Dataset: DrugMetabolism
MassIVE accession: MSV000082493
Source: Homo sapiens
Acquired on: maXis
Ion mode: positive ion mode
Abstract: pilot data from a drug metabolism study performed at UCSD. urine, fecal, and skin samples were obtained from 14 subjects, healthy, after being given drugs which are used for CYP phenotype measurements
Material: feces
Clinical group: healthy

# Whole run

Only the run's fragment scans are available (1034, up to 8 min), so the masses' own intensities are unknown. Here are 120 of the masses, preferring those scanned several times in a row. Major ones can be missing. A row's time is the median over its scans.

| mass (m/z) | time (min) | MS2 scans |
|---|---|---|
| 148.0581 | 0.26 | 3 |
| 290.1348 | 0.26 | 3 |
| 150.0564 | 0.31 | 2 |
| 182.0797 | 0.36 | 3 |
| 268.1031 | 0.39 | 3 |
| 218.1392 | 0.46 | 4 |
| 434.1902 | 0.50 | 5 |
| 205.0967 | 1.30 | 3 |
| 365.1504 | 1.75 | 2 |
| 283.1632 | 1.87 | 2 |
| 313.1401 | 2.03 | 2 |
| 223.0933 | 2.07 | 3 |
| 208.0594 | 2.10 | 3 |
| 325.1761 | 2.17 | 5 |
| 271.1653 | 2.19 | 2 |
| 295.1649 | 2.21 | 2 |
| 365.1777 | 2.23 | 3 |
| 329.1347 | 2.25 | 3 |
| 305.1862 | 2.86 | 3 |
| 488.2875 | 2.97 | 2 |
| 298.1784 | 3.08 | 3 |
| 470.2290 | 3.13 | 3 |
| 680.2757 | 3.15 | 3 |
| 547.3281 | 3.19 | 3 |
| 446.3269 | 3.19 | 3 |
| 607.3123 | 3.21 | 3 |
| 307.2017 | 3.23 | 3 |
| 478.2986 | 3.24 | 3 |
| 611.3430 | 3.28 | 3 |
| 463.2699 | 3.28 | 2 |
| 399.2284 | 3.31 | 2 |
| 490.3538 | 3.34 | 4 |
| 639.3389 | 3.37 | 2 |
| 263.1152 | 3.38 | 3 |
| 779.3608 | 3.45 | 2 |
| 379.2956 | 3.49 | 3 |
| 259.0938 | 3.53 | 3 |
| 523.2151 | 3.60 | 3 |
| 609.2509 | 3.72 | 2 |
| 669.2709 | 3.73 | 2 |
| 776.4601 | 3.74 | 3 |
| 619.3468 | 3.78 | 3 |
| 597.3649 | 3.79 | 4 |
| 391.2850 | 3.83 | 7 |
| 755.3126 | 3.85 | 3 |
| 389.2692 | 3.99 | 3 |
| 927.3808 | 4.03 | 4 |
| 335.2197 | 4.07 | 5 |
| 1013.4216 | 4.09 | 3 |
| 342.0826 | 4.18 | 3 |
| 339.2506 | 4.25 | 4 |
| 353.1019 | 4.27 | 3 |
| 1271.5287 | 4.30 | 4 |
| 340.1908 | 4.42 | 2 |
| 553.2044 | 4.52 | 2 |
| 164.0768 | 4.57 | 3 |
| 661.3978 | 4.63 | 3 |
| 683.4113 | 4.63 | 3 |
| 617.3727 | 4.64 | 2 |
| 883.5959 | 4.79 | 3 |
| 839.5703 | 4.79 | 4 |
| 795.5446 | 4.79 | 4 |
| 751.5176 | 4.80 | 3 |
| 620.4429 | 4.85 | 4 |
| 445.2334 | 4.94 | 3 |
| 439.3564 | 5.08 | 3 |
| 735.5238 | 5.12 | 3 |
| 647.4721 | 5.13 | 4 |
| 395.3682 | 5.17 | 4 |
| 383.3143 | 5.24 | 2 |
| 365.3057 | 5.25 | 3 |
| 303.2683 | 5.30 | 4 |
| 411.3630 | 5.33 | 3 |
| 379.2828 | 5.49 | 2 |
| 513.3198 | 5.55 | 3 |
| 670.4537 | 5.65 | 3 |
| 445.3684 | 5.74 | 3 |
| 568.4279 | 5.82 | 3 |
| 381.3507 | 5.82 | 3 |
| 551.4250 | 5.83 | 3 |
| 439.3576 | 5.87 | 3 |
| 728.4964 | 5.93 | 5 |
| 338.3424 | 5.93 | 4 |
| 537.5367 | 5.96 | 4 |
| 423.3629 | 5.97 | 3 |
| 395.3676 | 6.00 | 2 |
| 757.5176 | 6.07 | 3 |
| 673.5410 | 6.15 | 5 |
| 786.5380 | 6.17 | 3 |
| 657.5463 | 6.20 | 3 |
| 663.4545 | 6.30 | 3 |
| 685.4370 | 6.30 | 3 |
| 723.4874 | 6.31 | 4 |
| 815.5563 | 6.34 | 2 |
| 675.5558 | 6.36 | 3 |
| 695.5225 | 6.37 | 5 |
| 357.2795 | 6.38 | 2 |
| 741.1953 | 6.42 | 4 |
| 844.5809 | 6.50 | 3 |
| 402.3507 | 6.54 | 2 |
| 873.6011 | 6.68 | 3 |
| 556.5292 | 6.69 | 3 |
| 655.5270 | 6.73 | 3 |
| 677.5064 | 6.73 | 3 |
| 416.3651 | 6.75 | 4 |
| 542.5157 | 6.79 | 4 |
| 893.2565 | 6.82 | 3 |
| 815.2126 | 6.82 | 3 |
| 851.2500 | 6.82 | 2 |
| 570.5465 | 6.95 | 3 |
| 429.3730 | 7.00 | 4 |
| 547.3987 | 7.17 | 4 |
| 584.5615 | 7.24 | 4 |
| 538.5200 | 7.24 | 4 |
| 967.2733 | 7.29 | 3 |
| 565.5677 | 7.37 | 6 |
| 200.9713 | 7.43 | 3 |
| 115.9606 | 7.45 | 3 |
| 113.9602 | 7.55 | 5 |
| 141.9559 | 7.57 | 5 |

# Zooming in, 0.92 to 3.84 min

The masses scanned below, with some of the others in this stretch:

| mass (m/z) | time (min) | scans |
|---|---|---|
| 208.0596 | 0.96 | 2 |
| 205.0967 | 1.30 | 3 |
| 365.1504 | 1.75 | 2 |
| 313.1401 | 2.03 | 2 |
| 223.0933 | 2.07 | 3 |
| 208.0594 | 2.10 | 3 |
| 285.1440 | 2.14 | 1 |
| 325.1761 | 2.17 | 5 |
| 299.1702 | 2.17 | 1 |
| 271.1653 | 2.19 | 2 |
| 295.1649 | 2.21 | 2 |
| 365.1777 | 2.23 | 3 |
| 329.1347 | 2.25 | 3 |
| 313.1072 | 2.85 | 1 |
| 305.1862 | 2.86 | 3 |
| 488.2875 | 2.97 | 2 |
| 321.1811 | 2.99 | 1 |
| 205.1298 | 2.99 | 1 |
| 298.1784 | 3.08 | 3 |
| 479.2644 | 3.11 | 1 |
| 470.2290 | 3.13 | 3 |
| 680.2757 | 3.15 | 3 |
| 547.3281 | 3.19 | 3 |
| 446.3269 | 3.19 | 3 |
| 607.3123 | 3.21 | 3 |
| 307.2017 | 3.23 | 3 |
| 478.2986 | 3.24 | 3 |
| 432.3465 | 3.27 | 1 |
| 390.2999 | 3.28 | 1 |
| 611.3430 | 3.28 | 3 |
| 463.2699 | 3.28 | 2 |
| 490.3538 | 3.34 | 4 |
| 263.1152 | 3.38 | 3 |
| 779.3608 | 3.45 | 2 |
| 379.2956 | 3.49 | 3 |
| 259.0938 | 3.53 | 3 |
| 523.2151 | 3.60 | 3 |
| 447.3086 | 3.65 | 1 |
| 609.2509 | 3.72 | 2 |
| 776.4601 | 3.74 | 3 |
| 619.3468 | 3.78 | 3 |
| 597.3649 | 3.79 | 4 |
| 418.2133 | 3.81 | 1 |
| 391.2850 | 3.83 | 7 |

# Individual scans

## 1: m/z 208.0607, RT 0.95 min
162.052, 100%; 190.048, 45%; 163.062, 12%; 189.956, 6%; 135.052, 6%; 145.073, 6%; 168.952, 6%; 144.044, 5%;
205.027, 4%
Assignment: Composition C10H10NO4+; not identified further. This scan alone may not settle the call.

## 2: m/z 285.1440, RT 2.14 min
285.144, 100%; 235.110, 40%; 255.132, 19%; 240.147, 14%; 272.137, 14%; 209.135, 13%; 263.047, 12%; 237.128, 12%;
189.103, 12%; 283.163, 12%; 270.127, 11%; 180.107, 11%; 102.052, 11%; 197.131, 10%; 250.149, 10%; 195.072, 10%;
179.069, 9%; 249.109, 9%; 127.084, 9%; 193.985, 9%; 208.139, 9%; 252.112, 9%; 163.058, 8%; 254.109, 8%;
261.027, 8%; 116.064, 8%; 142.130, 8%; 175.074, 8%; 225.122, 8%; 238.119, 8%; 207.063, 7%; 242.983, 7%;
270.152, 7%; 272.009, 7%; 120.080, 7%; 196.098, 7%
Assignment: Neutral losses: CH2O to 255.132, C2H4O2 to 225.122. Formula: undetermined. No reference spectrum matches.

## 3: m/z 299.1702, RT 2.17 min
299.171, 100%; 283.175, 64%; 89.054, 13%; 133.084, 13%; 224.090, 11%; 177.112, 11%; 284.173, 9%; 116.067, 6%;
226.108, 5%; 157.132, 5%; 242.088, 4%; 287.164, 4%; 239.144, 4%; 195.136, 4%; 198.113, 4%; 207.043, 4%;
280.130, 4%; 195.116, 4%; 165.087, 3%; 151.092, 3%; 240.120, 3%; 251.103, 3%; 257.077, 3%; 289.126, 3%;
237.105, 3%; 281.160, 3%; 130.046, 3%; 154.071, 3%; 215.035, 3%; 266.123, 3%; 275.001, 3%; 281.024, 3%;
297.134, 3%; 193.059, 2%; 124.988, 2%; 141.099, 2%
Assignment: Candidate ion formulas, none certain: C13H23N4O4+, score 0.65. Top candidate: [M+H]+ of C13H22N4O4. Assuming C13H23N4O4+: peaks explained: 281.160 C13H21N4O3+, 226.108 C11H16NO4+, 224.090 C11H14NO4+, 198.113 C10H16NO3+, 165.087 C5H13N2O4+, 157.132 C8H17N2O+. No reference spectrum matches.

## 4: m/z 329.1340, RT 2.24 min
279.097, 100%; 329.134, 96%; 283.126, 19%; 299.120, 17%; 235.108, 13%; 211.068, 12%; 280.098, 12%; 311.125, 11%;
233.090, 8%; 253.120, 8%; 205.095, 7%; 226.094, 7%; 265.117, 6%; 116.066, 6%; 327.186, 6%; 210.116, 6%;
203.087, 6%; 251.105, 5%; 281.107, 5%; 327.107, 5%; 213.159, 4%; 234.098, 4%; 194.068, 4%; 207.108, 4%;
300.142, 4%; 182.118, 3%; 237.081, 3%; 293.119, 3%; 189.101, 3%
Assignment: Likely formula C14H20N2O7 ([M+H]+, ion C14H21N2O7+). Confidence 0.92. Class: Carboxylic acids and derivatives.
Peaks:
- m/z 329.134 C14H21N2O7+ precursor
- m/z 311.125 C14H19N2O6+ (loss of H2O)
- m/z 299.120 C13H19N2O6+ (loss of CH2O)
- m/z 283.126 C13H19N2O5+ (loss of CH2O2)
- m/z 279.097 C13H15N2O5+
- m/z 265.117 C13H17N2O4+ (loss of CH2O2 + H2O)
- m/z 253.120 C12H17N2O4+ (loss of C2H4O3)
- m/z 235.108 C12H15N2O3+ (loss of C2H6O4)
- m/z 234.098 C9H16NO6+ (loss of C5H5NO)
- m/z 233.090 C12H13N2O3+
- m/z 213.159 C11H21N2O2+
- m/z 205.095 C11H13N2O2+
Ranked candidates for C14H20N2O7 [M+H]+:
- COC1=C(NCC(=O)O)C=C(CO)CC1=NC(C(=O)O)C(C)O (in silico) (11%)
- CC=C(NC1=C(OC)C(=NCC(=O)O)CC(O)(CO)C1)C(=O)O (8%)
- not listed (81%)

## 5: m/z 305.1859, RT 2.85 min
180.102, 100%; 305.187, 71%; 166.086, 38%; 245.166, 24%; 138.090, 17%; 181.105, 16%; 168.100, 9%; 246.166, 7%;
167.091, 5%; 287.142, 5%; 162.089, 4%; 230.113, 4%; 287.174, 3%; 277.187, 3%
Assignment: Composition C17H25N2O3+; not identified further. Confidence 0.98.
Peaks:
- m/z 305.187 C17H25N2O3+ precursor
- m/z 245.166 C15H21N2O+ (loss of C2H4O2)
- m/z 180.102 C10H14NO2+
- m/z 168.100 C9H14NO2+
- m/z 166.086 C9H12NO2+
- m/z 138.090 C8H12NO+

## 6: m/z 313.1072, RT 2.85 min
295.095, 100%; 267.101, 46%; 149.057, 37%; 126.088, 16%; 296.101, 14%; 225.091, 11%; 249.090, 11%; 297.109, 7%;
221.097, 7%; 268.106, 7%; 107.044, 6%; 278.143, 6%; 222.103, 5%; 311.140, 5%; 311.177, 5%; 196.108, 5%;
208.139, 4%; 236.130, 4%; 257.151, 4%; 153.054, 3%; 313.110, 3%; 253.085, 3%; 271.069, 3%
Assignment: Likely formula C18H16O5 ([M+H]+, ion C18H17O5+). Confidence 0.94.
Peaks:
- m/z 295.095 C18H15O4+ (loss of H2O)
- m/z 267.101 C17H15O3+ (loss of CH2O2)
- m/z 249.090 C17H13O2+ (loss of CH2O2 + H2O)
- m/z 225.091 C15H13O2+ (loss of C3H4O3)
- m/z 221.097 C16H13O+ (loss of C2H4O4)

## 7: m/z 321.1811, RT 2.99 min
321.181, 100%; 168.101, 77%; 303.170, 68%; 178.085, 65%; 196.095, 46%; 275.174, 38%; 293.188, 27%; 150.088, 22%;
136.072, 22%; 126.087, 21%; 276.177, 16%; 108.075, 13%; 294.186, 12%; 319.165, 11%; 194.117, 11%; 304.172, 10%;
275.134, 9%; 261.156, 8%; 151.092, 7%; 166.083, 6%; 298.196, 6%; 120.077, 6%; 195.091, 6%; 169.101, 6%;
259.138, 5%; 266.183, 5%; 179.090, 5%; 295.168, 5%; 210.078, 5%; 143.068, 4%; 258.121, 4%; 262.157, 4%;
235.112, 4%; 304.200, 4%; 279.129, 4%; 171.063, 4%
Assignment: Likely formula C17H24N2O4 ([M+H]+, ion C17H25N2O4+). Confidence 0.91.
Peaks:
- m/z 321.181 C17H25N2O4+ precursor
- m/z 303.170 C17H23N2O3+ (loss of H2O)
- m/z 275.174 C16H23N2O2+ (loss of CH2O2)
- m/z 261.156 C15H21N2O2+ (loss of C2H4O2)
- m/z 196.095 C10H14NO3+
- m/z 194.117 C11H16NO2+
- m/z 178.085 C10H12NO2+
- m/z 171.063 C8H11O4+
- m/z 169.101 C13H13+
- m/z 168.101 C9H14NO2+
- m/z 143.068 C7H11O3+

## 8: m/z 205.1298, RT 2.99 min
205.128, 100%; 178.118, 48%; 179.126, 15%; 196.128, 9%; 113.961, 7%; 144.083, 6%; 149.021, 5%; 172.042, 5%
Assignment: Composition C10H18N2NaO+; not identified further. Confidence 0.94.
Peaks:
- m/z 205.128 C10H18N2NaO+ precursor
- m/z 178.118 C9H17NNaO+ (loss of HCN)

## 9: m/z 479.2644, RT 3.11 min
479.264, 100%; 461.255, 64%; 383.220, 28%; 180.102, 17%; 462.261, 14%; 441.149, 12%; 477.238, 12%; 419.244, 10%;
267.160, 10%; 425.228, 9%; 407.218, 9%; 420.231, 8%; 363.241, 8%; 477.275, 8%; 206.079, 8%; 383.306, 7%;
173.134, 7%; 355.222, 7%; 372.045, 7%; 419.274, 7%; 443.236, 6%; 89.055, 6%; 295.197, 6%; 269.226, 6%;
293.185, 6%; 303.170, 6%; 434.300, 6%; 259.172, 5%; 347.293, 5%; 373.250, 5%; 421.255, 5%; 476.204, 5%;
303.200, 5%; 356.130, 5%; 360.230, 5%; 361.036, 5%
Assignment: Neutral losses: H2O to 461.255, 3 H2O to 425.228, C2H4O2 to 419.244. Candidate ion formulas, none certain: C27H35N4O4+, score 0.24. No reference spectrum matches.

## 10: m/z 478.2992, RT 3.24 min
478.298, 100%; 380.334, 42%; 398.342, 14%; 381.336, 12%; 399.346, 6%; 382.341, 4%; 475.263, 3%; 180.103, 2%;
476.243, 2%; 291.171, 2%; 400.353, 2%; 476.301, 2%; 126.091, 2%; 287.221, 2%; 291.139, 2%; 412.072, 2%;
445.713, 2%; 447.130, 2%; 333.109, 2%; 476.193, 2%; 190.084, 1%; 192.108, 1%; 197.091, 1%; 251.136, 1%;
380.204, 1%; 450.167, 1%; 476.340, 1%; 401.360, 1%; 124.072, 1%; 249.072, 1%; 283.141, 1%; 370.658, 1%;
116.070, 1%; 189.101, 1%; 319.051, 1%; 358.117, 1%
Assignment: Best ion formula, uncertain: C27H44NO4S+.

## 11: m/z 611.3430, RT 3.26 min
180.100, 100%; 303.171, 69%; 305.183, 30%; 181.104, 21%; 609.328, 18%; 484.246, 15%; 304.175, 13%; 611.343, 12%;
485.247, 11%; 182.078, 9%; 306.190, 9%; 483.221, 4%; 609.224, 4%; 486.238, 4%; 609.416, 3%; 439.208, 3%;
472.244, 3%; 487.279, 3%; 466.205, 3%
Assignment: Likely formula C33H46N4O7 ([M+H]+, ion C33H47N4O7+). Confidence 0.80. Class: Tetrapyrroles and derivatives. This scan alone may not settle the call.
Peaks:
- m/z 611.343 C33H47N4O7+ precursor
- m/z 485.247 C28H37O7+
- m/z 306.190 C14H28NO6+
- m/z 180.100 C10H14NO2+

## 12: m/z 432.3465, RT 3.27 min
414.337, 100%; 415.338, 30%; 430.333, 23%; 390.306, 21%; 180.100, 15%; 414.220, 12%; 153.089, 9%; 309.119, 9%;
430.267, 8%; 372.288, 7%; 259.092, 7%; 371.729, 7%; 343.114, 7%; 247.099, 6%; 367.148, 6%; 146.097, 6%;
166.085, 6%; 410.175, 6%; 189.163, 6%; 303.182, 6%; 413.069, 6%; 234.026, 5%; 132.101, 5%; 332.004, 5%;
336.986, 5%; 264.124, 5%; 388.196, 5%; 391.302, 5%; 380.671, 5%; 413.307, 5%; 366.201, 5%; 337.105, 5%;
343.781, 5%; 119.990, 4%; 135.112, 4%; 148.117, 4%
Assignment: Composition C27H46NO3+; not identified further. Confidence 0.93.
Peaks:
- m/z 414.337 C27H44NO2+ (loss of H2O)
- m/z 372.288 C24H38NO2+ (loss of C3H8O)
- m/z 189.163 C14H21+
- m/z 180.100 C10H14NO2+
- m/z 166.085 C9H12NO2+
- m/z 153.089 C9H13O2+
- m/z 146.097 C10H12N+
- m/z 132.101 C6H14NO2+

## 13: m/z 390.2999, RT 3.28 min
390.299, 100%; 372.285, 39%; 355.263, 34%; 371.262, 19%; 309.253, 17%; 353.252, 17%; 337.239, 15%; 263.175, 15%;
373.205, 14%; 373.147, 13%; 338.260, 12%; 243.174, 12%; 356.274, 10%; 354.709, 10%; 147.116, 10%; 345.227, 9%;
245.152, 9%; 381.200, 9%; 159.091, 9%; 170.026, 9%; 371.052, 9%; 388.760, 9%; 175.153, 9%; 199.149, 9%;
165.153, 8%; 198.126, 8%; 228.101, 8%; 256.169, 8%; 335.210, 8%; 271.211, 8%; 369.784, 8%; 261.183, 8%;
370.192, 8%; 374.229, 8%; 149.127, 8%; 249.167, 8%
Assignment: Best ion formula, uncertain: C24H40NO3+.

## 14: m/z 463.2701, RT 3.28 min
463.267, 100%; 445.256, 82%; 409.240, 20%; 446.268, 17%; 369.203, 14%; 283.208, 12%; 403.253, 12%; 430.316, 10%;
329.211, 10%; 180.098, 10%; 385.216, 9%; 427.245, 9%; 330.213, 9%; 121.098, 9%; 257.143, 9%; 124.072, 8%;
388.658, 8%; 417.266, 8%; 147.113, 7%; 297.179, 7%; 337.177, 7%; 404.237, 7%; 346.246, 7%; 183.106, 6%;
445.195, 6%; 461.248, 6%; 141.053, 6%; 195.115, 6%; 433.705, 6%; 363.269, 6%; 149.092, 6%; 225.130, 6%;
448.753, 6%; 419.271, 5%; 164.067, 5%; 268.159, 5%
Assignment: Neutral losses: H2O to 445.256, 2 H2O to 427.245, 3 H2O to 409.240, C6H12O6 to 283.208. Formula: undetermined. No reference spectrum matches.

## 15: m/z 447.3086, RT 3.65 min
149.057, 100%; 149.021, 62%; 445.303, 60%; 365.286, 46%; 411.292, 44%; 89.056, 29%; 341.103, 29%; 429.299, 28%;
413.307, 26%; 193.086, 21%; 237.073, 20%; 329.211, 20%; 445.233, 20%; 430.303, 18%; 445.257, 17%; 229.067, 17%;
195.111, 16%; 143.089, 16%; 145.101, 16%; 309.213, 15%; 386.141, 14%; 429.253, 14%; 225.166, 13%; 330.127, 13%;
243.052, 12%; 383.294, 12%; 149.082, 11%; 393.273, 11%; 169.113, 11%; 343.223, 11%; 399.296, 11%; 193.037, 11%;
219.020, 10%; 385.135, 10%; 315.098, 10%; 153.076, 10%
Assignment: Best ion formula, uncertain: C27H43O5+. Confidence 0.70.
Peaks:
- m/z 429.299 C27H41O4+ (loss of H2O)
- m/z 411.292 C27H39O3+ (loss of 2 H2O)
- m/z 393.273 C27H37O2+ (loss of 3 H2O)
- m/z 383.294 C26H39O2+ (loss of CH2O2 + H2O)
- m/z 365.286 C26H37O+
- m/z 343.223 C22H31O3+
- m/z 329.211 C21H29O3+
- m/z 237.073 C12H13O5+
- m/z 193.086 C11H13O3+
- m/z 153.076 C5H13O5+
- m/z 149.057 C9H9O2+
- m/z 149.021 C8H5O3+
- m/z 145.101 C11H13+
Ranked candidates for C27H42O5 [M+H]+:
- CC(CCC(=O)O)C1CCC2(C)C3C(=O)CC4C(C)(C)C(O)CCC4(C)C3C(=O)CC12C (32%)
- not listed (68%)

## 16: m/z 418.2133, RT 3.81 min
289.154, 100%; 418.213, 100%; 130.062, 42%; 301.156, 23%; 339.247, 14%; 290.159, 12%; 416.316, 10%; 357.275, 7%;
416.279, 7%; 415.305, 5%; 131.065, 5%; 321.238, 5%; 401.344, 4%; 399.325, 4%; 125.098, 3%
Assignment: Likely formula C25H27N3O3 ([M+H]+, ion C25H28N3O3+). Confidence 0.82.
Peaks:
- m/z 418.213 C25H28N3O3+ precursor
- m/z 289.154 C16H21N2O3+

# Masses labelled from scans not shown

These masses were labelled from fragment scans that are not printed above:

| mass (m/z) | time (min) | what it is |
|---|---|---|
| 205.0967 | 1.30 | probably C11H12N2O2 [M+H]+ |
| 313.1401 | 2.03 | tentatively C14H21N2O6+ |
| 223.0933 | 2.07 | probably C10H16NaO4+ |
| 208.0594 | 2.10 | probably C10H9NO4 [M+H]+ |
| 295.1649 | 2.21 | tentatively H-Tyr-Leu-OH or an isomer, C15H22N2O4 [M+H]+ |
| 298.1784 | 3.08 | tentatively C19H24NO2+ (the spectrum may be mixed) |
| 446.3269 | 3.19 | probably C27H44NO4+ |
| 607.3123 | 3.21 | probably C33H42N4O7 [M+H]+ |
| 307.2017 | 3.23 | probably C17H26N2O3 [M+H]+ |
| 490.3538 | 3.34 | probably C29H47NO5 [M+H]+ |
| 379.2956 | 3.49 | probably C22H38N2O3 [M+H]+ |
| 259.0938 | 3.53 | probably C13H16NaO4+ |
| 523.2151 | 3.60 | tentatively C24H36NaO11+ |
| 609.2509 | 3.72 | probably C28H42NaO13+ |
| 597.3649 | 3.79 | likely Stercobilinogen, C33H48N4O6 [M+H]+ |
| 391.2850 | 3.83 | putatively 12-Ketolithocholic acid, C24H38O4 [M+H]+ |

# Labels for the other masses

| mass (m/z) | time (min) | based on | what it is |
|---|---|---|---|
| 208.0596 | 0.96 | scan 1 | probably C10H10NO4+ |
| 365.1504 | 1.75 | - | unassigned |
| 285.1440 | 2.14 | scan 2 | unassigned |
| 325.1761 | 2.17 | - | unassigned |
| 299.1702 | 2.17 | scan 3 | unassigned |
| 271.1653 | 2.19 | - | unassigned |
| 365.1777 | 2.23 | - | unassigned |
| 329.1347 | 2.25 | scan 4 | probably C14H20N2O7 [M+H]+ |
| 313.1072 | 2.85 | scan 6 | probably C18H16O5 [M+H]+ |
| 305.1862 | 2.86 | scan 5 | C17H25N2O3+ |
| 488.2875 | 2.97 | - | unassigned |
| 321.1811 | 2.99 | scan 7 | probably C17H24N2O4 [M+H]+ |
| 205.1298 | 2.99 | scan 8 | C10H18N2NaO+ |
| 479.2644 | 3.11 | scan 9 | unassigned |
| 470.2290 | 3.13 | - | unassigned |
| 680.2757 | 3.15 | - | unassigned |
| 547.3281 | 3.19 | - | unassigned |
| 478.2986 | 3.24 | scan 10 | tentatively C27H44NO4S+ |
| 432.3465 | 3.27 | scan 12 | C27H46NO3+ |
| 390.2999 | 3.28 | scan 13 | tentatively C24H40NO3+ |
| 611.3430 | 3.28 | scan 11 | probably C33H46N4O7 [M+H]+ |
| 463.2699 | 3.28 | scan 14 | unassigned |
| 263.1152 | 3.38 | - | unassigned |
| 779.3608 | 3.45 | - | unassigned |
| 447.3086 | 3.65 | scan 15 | tentatively C27H43O5+ |
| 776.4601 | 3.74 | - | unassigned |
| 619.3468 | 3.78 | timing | probably [M+Na]+ of the molecule that gives 597.3649 (likely Stercobilinogen) |
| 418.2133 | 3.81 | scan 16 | probably C25H27N3O3 [M+H]+ |

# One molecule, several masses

- At 3.79 min, 2 masses probably come from one molecule, likely Stercobilinogen (C33H48N4O6): 597.3649 [M+H]+ and 619.3468 [M+Na]+.